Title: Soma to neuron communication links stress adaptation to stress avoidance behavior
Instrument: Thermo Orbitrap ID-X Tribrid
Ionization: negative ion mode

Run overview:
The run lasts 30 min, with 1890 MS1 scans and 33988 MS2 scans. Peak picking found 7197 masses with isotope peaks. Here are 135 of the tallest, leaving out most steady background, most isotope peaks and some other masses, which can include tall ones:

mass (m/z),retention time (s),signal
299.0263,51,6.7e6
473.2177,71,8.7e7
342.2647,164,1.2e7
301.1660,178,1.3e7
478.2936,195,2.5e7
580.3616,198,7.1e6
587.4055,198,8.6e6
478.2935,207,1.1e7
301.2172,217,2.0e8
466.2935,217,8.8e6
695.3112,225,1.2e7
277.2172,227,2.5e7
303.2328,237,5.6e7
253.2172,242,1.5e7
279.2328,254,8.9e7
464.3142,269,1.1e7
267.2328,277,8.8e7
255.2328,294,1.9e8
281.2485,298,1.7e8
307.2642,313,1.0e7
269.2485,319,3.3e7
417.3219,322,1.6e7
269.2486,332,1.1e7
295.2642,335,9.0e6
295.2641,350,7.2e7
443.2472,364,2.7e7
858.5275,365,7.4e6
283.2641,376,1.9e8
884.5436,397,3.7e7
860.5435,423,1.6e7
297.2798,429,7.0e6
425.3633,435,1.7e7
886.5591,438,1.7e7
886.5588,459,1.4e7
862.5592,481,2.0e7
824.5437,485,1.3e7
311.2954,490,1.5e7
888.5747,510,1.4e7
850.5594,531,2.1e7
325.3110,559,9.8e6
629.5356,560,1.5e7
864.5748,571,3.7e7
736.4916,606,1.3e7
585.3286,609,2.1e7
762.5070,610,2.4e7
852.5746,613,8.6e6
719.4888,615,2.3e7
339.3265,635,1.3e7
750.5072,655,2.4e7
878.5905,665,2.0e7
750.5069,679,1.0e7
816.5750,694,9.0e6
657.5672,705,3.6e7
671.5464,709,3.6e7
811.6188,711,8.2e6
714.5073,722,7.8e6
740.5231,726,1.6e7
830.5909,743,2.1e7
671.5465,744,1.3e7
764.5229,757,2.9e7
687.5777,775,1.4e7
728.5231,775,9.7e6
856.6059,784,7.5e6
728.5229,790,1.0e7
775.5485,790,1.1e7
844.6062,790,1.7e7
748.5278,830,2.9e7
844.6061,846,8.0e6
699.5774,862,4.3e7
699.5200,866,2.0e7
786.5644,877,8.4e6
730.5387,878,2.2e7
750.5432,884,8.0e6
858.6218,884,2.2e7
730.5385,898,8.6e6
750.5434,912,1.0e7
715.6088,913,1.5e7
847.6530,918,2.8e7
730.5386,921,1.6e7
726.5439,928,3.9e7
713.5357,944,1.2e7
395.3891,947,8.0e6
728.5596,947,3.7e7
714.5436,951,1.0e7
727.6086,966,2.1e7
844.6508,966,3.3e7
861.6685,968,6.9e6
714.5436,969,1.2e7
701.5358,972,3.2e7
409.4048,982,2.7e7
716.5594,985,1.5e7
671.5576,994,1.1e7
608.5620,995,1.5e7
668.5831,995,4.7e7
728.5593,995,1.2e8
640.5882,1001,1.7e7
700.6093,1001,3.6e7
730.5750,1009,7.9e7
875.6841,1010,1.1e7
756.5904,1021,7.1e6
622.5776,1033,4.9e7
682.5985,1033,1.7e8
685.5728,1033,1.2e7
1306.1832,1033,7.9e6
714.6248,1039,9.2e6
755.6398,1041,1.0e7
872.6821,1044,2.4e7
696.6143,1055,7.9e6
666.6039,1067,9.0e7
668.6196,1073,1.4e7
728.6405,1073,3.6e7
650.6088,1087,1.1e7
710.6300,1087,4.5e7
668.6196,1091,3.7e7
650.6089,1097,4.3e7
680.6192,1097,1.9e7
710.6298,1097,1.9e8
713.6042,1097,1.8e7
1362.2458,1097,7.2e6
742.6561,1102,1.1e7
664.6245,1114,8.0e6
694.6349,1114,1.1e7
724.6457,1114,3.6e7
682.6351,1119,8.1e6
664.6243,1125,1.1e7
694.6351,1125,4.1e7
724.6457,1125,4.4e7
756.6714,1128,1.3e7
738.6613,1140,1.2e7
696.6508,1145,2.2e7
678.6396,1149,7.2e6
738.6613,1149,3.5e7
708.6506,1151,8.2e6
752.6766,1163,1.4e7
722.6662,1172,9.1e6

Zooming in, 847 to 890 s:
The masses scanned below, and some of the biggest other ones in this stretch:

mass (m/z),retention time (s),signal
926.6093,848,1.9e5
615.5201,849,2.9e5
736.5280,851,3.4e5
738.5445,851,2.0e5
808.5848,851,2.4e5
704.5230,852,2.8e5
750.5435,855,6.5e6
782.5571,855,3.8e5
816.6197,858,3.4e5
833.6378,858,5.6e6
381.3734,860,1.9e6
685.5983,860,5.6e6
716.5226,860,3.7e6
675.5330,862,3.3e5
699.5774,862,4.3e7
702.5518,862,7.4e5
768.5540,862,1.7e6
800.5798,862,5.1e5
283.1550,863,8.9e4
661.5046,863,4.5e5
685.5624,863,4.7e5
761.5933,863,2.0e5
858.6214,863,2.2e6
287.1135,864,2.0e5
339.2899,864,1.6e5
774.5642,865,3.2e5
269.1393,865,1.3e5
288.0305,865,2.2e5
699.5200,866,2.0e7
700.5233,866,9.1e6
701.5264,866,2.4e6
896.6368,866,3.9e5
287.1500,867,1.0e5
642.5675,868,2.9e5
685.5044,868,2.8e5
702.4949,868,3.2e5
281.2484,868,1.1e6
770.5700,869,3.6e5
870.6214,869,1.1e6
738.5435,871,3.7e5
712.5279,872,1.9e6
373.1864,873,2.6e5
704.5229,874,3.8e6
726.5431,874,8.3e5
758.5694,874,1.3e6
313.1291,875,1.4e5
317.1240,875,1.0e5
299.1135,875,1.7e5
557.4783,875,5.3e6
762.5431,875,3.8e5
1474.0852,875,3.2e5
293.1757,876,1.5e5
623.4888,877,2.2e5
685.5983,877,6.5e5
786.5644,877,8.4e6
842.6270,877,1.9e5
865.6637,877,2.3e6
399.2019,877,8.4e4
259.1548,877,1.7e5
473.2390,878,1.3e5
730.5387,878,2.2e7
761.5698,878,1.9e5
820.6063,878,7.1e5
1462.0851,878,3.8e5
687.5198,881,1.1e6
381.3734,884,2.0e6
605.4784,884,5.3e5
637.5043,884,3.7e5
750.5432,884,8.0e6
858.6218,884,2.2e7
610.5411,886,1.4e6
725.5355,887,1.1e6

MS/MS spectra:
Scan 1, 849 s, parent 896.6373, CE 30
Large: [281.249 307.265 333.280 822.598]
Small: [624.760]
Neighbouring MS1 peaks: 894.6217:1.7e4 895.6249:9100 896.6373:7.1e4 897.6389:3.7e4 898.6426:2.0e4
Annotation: Level 3: PC 40:4 | C48H88NO8P | [M+CH3COO]-. Sum composition; the individual chains are not resolved.
Peak formulas, by exact mass: 281.249 C18H33O2- | 307.265 C20H35O2- | 333.280 C22H37O2-

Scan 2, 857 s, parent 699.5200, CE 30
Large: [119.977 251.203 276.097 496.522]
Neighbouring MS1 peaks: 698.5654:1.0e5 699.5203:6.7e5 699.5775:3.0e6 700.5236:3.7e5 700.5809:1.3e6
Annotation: Best ion formula, uncertain: C43H71O7-. A better scan would help confirm this. The spectrum may be mixed.

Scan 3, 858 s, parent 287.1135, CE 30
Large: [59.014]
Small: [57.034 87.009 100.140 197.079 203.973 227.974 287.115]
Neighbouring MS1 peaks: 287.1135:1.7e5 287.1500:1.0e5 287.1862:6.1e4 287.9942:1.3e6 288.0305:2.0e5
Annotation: Best ion formula, uncertain: C13H19O7-. The spectrum may be mixed.
Peak formulas, by exact mass: 57.034 C3H5O- | 59.014 C2H3O2- | 87.009 C3H3O3- | 287.115 precursor

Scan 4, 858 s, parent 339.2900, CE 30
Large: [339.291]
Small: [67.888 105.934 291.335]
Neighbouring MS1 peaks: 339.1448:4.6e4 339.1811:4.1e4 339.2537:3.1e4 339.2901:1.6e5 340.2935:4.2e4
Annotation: Best ion formula, uncertain: C21H39O3-. The spectrum may be mixed.

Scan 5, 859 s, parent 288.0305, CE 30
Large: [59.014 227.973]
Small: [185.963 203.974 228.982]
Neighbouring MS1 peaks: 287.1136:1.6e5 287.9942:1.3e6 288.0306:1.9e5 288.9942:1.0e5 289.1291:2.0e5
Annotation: Ranked ion formulas (unconfirmed): C11H12Cl2N3O2-, score 0.40. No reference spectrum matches. The spectrum may be mixed.

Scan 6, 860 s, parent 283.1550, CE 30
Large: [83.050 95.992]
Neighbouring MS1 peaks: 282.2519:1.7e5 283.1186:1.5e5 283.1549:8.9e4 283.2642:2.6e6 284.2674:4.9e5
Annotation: Ion formula C15H23O5-; adduct and structure open. A better scan would help confirm this. The spectrum may be mixed.
Peak formulas, by exact mass: 83.050 C5H7O-

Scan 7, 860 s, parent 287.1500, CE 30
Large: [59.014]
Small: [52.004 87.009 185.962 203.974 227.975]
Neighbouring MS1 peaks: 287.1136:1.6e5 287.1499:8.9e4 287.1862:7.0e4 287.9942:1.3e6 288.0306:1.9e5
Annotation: Best ion formula, uncertain: C14H23O6-. The spectrum may be mixed.
Peak formulas, by exact mass: 59.014 C2H3O2- | 87.009 C3H3O3-

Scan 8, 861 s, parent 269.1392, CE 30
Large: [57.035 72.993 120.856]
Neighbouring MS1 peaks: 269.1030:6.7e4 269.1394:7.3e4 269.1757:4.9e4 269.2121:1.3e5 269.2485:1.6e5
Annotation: Best ion formula, uncertain: C14H21O5-. The spectrum may be mixed.
Peak formulas, by exact mass: 57.035 C3H5O- | 72.993 C2HO3- loss of C12H20O2

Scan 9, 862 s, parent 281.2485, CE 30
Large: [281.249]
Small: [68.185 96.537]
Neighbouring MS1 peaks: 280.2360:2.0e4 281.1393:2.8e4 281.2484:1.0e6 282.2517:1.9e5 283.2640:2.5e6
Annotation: Ion formula C18H33O2-; adduct and structure open. Possibly formed in the source.

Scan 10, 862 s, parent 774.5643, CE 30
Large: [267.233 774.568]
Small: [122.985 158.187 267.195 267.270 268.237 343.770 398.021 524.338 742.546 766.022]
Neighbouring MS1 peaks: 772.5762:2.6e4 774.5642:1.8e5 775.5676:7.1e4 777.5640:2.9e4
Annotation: Best ion formula, uncertain: C42H81NO9P-.
Peak formulas, by exact mass: 122.985 C2H4O4P- | 267.233 C17H31O2- | 774.568 precursor

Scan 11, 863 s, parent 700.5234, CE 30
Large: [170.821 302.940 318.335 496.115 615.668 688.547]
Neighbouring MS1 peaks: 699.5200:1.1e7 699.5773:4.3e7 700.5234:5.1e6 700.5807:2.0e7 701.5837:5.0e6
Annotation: Best ion formula, uncertain: C43H71O7-. What was isolated is the M+1 isotope of that ion. The spectrum may be mixed.

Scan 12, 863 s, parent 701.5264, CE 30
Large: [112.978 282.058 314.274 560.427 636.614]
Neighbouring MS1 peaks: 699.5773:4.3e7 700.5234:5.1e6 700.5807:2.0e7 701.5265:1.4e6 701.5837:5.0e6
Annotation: Best ion formula, uncertain: C43H71O7-. What was isolated is the M+2 isotope of that ion. The spectrum may be mixed.

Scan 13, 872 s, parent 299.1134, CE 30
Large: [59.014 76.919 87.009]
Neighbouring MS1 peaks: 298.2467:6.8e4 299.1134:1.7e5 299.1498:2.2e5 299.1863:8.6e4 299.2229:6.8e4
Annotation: Ion formula C14H19O7-; adduct and structure open.
Peak formulas, by exact mass: 59.014 C2H3O2- | 87.009 C3H3O3-

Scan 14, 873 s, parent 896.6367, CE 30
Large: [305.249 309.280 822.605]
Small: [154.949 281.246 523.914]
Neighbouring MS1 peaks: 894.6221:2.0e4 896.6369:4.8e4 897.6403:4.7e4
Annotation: [M+CH3COO]- of PC 20:1_20:3, C48H88NO8P (rule-based lipid annotation).
Peak formulas, by exact mass: 305.249 C20H33O2- | 309.280 C20H37O2-

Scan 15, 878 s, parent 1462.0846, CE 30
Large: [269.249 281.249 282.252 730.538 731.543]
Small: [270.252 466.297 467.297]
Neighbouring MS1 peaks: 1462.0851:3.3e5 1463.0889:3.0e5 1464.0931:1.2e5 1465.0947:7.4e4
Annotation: Ion formula C80H155N2O16P2-; adduct and structure open. Likely class: Glycerophospholipids. This ion alone may not settle the call.
Peak formulas, by exact mass: 269.249 C17H33O2- | 281.249 C18H33O2-

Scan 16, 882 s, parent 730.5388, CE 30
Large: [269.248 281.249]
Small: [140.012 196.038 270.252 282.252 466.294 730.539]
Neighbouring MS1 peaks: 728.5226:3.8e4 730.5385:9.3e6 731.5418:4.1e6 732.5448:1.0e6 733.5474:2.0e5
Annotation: Fragments are those of a phosphatidylethanolamine. Mass fits PE 17:0_18:1, C40H78NO8P, as [M-H]-. Double-bond positions are not determined.
Peak formulas, by exact mass: 269.248 C17H33O2- | 281.249 C18H33O2- | 466.294 C22H45NO7P- | 730.539 precursor

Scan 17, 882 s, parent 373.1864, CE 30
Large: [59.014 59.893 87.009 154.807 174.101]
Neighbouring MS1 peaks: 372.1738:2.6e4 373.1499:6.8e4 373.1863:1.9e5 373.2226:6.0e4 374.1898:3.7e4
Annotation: Ion formula C18H29O8-; adduct and structure open.
Peak formulas, by exact mass: 59.014 C2H3O2- | 87.009 C3H3O3-

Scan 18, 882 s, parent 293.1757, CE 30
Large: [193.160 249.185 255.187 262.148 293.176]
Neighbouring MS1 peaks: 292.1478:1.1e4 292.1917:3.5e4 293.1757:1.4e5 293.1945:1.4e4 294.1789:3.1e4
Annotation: Ion C17H25O4-, likely [M-H]- of C17H26O4; structure open.
Peak formulas, by exact mass: 193.160 C13H21O- loss of C4H4O3 | 249.185 C16H25O2- loss of CO2 | 293.176 precursor

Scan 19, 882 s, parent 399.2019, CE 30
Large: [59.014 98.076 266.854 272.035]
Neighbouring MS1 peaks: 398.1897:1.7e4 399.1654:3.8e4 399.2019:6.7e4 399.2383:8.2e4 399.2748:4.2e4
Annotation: Ion formula C20H31O8-; adduct and structure open.
Peak formulas, by exact mass: 59.014 C2H3O2-

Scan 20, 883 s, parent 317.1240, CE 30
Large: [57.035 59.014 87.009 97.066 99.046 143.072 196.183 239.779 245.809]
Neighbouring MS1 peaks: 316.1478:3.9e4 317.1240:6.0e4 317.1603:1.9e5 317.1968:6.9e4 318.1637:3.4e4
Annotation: Best ion formula, uncertain: C14H21O8-. The spectrum may be mixed.
Peak formulas, by exact mass: 57.035 C3H5O- | 59.014 C2H3O2- | 87.009 C3H3O3- | 97.066 C6H9O- | 99.046 C5H7O2- | 143.072 C7H11O3- loss of C7H10O5

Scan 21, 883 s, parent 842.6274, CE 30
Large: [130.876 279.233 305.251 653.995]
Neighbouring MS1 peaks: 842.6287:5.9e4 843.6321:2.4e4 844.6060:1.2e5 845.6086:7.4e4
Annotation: Likely the lipid PC O-38:3 (C46H88NO7P, [M+HCOO]-).

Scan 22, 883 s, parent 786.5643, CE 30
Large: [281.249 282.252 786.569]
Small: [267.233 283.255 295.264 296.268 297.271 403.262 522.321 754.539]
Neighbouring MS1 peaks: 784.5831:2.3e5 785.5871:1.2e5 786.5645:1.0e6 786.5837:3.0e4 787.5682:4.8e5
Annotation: Best ion formula, uncertain: C43H81NO9P-.
Peak formulas, by exact mass: 281.249 C18H33O2- | 295.264 C19H35O2- | 522.321 C25H49NO8P- | 786.569 precursor

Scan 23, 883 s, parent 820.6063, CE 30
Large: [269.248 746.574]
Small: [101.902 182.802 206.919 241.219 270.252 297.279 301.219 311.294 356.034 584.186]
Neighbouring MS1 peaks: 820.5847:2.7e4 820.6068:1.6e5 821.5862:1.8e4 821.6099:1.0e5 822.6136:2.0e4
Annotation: The fragments point to phosphatidylcholine: PC 17:0_17:0, C42H84NO8P, [M+CH3COO]-.
Peak formulas, by exact mass: 269.248 C17H33O2-

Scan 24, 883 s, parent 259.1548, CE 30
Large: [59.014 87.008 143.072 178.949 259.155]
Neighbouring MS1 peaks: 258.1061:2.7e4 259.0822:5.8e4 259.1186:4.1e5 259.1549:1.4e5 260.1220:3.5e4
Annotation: Ion formula C13H23O5-; adduct and structure open.
Peak formulas, by exact mass: 59.014 C2H3O2- | 87.008 C3H3O3- loss of C10H20O2 | 143.072 C7H11O3- loss of C6H12O2 | 259.155 precursor

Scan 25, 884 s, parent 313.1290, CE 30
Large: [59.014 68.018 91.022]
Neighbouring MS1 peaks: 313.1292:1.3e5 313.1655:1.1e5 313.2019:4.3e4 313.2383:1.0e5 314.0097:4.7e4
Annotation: Best ion formula, uncertain: C15H21O7-. A better scan would help confirm this. The spectrum may be mixed.
Peak formulas, by exact mass: 59.014 C2H3O2-

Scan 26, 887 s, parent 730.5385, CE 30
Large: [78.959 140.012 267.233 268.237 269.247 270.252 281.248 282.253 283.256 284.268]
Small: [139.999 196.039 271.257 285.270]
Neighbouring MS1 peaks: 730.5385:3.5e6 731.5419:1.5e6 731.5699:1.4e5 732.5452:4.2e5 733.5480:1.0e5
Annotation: [M-H]- of PE 17:0_18:1, C40H78NO8P (rule-based lipid annotation). Double-bond positions are not determined.
Peak formulas, by exact mass: 78.959 O3P- | 140.012 C2H7NO4P- | 267.233 C17H31O2- | 281.248 C18H33O2-

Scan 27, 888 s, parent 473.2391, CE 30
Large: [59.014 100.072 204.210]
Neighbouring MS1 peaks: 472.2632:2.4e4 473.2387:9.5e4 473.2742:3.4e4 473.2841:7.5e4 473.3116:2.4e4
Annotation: Best ion formula, uncertain: C23H37O10-. A better scan would help confirm this. The spectrum may be mixed.
Peak formulas, by exact mass: 59.014 C2H3O2-

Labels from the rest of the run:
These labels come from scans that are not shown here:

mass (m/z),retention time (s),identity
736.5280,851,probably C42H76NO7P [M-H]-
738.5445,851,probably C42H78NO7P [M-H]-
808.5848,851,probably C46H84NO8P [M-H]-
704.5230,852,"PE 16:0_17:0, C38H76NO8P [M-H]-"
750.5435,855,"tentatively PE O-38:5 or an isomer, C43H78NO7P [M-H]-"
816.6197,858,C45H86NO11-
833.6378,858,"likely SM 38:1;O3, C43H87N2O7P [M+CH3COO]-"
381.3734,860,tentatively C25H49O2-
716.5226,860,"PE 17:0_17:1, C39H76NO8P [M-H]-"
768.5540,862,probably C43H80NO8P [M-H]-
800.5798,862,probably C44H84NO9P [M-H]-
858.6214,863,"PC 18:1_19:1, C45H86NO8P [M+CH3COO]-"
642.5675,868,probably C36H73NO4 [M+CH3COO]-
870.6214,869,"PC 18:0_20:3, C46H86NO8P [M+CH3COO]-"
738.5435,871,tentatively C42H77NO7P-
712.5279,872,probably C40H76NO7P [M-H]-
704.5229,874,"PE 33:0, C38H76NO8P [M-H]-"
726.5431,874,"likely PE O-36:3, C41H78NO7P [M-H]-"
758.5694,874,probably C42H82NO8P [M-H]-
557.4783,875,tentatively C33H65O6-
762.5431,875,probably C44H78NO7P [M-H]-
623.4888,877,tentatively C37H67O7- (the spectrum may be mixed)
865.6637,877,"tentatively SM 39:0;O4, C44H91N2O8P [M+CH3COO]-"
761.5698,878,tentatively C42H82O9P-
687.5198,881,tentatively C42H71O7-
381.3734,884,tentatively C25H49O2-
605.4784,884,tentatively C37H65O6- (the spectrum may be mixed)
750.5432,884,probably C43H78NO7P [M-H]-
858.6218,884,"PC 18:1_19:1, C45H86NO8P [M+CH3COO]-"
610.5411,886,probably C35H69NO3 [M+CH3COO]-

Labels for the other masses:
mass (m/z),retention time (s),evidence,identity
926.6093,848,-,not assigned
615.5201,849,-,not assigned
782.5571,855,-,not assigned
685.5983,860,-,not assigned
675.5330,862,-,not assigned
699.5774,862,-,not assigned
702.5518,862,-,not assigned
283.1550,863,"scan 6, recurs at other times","probably C15H23O5- (the spectrum may be mixed) (perhaps background, or a peak's tail)"
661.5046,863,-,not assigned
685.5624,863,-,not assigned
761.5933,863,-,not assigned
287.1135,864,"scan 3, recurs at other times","tentatively C13H19O7- (the spectrum may be mixed) (perhaps background, or a peak's tail)"
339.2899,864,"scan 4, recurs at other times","tentatively C21H39O3- (the spectrum may be mixed) (perhaps background, or a peak's tail)"
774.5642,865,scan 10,tentatively C42H81NO9P-
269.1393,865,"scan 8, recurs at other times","tentatively C14H21O5- (the spectrum may be mixed) (perhaps background, or a peak's tail)"
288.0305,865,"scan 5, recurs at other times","not assigned (perhaps background, or a peak's tail)"
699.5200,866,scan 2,"tentatively C43H71O7- (the spectrum may be mixed), which with 685.5044 and 702.4949 fits [M+CH3COO]- of C41H68O5"
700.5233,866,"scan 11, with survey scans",probably an isotope peak of 699.5200
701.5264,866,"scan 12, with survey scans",probably an isotope peak of 699.5200
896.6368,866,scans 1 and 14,"PC 40:4, C48H88NO8P [M+CH3COO]-"
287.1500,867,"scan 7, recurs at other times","tentatively C14H23O6- (the spectrum may be mixed) (perhaps background, or a peak's tail)"
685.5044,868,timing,probably [M+HCOO]- of the molecule that gives 699.5200 (tentatively C41H68O5)
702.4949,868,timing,probably [M+NO3]- of the molecule that gives 699.5200 (tentatively C41H68O5)
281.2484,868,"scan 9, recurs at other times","probably C18H33O2- (perhaps background, or a peak's tail)"
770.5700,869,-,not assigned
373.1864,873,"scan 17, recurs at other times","C18H29O8- (perhaps background, or a peak's tail)"
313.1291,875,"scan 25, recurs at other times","tentatively C15H21O7- (the spectrum may be mixed) (perhaps background, or a peak's tail)"
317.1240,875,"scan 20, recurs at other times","tentatively C14H21O8- (the spectrum may be mixed) (perhaps background, or a peak's tail)"
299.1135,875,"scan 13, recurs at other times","C14H19O7- (perhaps background, or a peak's tail)"
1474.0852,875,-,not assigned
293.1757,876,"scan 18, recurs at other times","probably C17H26O4 [M-H]- (perhaps background, or a peak's tail)"
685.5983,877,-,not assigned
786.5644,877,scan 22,tentatively C43H81NO9P-
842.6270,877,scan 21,"likely PC O-38:3, C46H88NO7P [M+HCOO]-"
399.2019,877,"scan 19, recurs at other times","C20H31O8- (perhaps background, or a peak's tail)"
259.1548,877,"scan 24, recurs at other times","C13H23O5- (perhaps background, or a peak's tail)"
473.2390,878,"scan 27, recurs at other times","tentatively C23H37O10- (the spectrum may be mixed) (perhaps background, or a peak's tail)"
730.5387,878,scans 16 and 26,"PE 17:0_18:1, C40H78NO8P [M-H]-"
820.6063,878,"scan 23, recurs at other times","PC 17:0_17:0, C42H84NO8P [M+CH3COO]- (perhaps background, or a peak's tail)"
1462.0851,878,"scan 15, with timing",probably [2M-H]- of the molecule that gives 730.5387 (PE 17:0_18:1)
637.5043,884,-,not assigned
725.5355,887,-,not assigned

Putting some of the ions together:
- At 866 s, 3 masses probably come from one molecule, C41H68O5: 699.5200 [M+CH3COO]-, 685.5044 [M+HCOO]- and 702.4949 [M+NO3]-.
- At 878 s, 2 masses probably come from one molecule, PE 17:0_18:1 (C40H78NO8P): 730.5387 [M-H]- and 1462.0851 [2M-H]-.